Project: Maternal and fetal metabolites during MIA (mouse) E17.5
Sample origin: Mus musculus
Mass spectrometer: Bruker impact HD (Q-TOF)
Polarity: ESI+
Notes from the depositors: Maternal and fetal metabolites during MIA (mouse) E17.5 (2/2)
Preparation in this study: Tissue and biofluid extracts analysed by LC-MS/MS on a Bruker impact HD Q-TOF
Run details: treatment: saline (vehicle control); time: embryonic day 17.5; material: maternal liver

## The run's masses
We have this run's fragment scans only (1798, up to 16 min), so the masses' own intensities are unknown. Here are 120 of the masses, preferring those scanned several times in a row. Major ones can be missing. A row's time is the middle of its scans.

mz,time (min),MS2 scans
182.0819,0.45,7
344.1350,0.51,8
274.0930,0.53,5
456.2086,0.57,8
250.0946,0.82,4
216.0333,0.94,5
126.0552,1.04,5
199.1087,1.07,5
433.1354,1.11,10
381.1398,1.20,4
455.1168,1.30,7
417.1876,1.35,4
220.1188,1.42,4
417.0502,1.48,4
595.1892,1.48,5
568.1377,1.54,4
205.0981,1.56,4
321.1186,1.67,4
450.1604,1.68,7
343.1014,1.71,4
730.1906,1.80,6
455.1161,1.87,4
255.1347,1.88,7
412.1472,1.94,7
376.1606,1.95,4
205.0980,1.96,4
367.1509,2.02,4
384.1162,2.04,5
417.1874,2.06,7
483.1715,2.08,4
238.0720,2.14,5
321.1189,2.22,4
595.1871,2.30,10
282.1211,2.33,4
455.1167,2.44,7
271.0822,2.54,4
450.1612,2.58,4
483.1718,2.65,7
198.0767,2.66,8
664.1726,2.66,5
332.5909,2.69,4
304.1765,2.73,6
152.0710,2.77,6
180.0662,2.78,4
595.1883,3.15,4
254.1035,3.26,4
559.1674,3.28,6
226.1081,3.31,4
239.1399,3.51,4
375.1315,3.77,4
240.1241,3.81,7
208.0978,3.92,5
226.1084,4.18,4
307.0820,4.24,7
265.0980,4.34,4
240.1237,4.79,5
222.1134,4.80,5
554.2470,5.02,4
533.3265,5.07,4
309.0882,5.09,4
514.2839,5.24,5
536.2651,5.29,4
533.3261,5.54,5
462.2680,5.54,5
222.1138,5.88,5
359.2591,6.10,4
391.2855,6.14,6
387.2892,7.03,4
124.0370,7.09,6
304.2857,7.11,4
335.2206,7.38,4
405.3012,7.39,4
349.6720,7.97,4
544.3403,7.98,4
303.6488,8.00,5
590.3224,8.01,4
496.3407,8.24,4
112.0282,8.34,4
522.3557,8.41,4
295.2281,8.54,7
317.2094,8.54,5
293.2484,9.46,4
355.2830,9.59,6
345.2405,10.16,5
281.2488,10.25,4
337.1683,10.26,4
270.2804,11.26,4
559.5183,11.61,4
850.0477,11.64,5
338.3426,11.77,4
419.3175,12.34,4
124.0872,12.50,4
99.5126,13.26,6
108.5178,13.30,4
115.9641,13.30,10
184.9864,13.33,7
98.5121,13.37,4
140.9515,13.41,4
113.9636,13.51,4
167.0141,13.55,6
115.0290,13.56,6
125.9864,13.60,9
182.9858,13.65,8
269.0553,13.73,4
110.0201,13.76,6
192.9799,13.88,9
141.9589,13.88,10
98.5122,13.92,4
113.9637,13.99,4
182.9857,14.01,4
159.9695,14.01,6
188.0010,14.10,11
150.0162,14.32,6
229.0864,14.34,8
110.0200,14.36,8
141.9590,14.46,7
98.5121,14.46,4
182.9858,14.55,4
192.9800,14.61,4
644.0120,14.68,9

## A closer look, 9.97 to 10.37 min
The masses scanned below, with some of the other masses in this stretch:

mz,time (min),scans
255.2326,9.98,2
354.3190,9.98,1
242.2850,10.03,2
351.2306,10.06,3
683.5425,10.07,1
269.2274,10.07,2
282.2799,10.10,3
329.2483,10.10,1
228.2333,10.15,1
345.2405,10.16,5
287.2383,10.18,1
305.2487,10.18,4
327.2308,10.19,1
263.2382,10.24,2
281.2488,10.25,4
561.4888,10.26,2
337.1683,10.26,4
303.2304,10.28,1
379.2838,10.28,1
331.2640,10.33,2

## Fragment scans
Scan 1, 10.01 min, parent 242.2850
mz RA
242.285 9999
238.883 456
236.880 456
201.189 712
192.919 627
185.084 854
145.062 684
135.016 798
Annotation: The ion is C16H36N+.

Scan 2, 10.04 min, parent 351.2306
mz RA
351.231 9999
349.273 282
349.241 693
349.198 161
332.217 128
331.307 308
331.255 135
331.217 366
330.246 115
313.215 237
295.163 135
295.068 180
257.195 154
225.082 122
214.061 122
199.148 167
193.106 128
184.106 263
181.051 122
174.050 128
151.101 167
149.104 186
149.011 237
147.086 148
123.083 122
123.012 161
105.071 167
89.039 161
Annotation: The ion is C22H32NaO2+. Another ion of the same compound would help confirm this.

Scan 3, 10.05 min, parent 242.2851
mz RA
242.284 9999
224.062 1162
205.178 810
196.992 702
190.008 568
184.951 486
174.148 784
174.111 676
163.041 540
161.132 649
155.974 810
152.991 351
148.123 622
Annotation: The ion is C16H36N+.

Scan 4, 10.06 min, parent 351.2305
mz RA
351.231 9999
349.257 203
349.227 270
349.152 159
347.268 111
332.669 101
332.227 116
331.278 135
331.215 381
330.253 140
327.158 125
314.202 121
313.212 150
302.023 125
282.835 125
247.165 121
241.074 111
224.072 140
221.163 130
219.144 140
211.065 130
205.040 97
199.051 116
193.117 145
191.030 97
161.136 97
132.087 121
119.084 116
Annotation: The ion is C22H32NaO2+. Another ion of the same compound would help confirm this.

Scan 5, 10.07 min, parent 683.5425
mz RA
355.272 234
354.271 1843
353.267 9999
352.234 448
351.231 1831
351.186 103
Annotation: The ion is C38H76NaO8+. Confidence 0.95.

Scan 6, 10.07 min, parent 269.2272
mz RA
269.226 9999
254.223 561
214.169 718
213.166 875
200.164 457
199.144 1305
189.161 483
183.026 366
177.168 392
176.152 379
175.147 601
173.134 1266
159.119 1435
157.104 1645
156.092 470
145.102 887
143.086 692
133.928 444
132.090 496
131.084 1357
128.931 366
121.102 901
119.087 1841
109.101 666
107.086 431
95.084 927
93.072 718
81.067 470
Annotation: The ion is C20H29+.

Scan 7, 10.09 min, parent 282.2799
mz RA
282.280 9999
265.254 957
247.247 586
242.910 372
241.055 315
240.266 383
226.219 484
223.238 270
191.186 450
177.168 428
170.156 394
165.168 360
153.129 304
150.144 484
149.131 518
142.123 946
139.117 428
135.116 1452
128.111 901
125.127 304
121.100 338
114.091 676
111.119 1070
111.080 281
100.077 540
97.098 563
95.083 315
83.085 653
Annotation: Likely the lipid FA 18:1 amide (C18H35NO, [M+H]+).

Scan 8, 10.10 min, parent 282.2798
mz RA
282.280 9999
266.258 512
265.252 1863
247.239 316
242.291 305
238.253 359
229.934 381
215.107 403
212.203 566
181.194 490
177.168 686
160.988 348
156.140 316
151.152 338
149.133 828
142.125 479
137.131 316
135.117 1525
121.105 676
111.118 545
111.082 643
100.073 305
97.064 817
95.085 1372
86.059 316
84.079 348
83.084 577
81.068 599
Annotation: The ion is C18H36NO+.

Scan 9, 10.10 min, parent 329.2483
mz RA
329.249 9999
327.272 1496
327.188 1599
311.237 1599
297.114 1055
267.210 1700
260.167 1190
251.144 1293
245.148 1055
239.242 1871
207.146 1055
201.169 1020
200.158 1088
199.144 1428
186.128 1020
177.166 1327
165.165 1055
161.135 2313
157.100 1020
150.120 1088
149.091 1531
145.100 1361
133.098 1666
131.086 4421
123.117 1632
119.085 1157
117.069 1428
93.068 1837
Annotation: The ion is C22H33O2+.

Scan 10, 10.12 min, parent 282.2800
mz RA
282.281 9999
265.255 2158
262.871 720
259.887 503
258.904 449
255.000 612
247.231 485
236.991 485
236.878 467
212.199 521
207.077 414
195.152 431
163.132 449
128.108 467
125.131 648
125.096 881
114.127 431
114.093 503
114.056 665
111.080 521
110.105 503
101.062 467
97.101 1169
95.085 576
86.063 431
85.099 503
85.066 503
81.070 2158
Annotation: The ion is C18H36NO+.

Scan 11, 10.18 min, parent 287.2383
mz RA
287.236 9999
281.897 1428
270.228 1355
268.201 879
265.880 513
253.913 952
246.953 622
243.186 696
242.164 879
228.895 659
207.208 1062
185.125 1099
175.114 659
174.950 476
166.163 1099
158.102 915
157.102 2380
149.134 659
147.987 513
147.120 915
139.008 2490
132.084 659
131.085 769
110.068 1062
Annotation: The ion is C20H31O+. A better scan would help confirm this.

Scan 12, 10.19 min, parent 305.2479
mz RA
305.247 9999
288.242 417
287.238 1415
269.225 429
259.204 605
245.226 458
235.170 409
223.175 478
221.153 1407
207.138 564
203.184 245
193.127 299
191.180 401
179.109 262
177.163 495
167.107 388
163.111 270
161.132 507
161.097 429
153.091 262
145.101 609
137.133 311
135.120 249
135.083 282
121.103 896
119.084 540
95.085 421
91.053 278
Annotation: A weak lead: FA 20:4, C20H32O2, [M+H]+.

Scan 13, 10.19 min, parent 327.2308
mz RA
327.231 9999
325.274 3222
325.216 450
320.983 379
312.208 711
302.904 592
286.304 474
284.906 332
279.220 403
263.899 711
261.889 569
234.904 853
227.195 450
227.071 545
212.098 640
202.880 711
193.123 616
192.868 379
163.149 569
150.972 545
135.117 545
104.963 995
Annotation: Comes out with scan 12, and the two masses fit one molecule, C20H32O2, as [M+H]+ there and [M+Na]+ here. That would make the ion C20H32NaO2+.

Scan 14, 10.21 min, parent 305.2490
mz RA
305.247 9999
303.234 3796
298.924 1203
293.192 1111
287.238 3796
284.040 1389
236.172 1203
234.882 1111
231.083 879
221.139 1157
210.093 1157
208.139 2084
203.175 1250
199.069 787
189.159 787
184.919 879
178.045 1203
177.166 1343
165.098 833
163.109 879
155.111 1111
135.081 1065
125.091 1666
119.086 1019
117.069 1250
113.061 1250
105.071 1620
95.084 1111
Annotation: Tentative composition C20H33O2+.

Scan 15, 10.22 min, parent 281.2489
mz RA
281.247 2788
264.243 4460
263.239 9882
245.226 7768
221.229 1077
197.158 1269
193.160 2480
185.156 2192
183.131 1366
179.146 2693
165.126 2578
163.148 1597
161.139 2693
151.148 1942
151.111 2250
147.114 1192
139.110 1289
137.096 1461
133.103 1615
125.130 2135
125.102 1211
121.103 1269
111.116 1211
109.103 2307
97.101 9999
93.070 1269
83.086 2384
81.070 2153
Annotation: The ion is C18H33O2+. A better scan would help confirm this.

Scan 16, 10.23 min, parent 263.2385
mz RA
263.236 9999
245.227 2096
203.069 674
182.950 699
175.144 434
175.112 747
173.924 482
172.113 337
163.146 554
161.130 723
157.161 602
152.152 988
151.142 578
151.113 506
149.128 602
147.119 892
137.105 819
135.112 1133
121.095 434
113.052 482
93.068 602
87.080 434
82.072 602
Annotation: The ion is C18H31O+. A better scan would help confirm this.

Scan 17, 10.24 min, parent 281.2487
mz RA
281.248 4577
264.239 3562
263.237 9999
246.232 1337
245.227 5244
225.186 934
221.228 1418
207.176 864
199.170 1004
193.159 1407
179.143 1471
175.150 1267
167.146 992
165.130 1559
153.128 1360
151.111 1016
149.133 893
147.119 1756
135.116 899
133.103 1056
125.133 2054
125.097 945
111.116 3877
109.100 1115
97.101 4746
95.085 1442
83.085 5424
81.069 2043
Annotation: The ion is C18H33O2+. Confidence 1.00.
Peak formulas, by exact mass:
  83.085 = C6H11+ loss of C12H22O2
  97.101 = C7H13+ loss of C11H20O2
  111.116 = C8H15+ loss of C10H18O2
  125.097 = C8H13O+ loss of C10H20O
  125.133 = C9H17+ loss of C9H16O2
  149.133 = C11H17+ loss of C7H16O2
  151.111 = C10H15O+ loss of C8H18O
  153.128 = C10H17O+ loss of C8H16O
  179.143 = C12H19O+ loss of C6H14O
  193.159 = C13H21O+ loss of C5H12O
  199.170 = C12H23O2+ loss of C6H10
  221.228 = C16H29+ loss of C2H4O2
  225.186 = C14H25O2+ loss of C4H8
  245.227 = C18H29+ loss of 2 H2O
  263.237 = C18H31O+ loss of H2O
  281.248 = precursor

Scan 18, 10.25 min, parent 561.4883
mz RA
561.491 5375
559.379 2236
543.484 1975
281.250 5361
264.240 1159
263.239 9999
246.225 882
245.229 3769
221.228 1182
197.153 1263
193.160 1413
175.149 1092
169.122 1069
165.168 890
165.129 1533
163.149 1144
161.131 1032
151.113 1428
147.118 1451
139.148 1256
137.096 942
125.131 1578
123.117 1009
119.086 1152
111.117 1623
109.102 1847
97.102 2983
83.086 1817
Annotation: The ion is C36H65O4+. Confidence 1.00.
Peak formulas, by exact mass:
  83.086 = C6H11+
  97.102 = C7H13+
  109.102 = C8H13+
  111.117 = C8H15+
  119.086 = C9H11+
  123.117 = C9H15+
  137.096 = C9H13O+
  139.148 = C10H19+
  147.118 = C11H15+
  163.149 = C12H19+
  169.122 = C10H17O2+
  175.149 = C13H19+
  197.153 = C12H21O2+
  263.239 = C18H31O+
  561.491 = precursor

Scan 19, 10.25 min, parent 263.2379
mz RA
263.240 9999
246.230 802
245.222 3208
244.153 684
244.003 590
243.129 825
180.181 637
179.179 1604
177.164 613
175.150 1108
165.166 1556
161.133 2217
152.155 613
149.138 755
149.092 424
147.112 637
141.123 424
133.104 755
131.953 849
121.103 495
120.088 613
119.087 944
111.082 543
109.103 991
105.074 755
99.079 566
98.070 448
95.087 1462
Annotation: Fragments with one fitting formula: 161.133 C12H17+. No formula scored well. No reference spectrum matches.

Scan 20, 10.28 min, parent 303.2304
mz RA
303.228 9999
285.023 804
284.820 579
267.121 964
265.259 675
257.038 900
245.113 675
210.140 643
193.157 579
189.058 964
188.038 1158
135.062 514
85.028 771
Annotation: Tentative composition C18H32NaO2+. A better scan would help confirm this.

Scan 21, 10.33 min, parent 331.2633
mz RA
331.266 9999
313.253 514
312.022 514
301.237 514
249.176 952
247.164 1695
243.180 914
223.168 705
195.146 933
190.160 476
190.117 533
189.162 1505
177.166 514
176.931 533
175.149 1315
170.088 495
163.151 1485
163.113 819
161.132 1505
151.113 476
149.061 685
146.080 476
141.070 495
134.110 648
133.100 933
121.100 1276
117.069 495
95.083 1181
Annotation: Neutral losses: H2O to 313.253. Fragments with one fitting formula: 161.132 C12H17+, 117.069 C9H9+. No formula scored well. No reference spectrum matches.

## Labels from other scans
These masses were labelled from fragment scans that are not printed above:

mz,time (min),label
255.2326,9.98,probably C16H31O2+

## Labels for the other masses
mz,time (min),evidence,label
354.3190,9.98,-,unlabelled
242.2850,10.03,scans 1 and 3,probably C16H36N+
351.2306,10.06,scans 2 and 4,probably C22H32NaO2+
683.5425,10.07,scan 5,C38H76NaO8+
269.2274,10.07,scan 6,probably C20H29+
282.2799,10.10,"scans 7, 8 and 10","likely FA 18:1 amide, C18H35NO [M+H]+, usually a lab contaminant"
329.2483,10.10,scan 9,probably C22H33O2+
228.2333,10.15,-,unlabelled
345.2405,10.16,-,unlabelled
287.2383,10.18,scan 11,probably C20H31O+
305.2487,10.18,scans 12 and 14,"tentatively FA 20:4, C20H32O2 [M+H]+"
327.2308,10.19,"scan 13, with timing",probably [M+Na]+ of the molecule that gives 305.2487 (tentatively FA 20:4)
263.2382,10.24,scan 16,probably C18H31O+
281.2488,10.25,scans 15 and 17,probably C18H33O2+
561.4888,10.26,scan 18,C36H65O4+
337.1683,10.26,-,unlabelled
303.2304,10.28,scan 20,tentatively C18H32NaO2+
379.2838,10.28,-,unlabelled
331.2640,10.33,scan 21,unlabelled

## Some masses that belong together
- At 10.18 min, 2 masses probably come from one molecule, tentatively FA 20:4 (C20H32O2): 305.2487 [M+H]+ and 327.2308 [M+Na]+.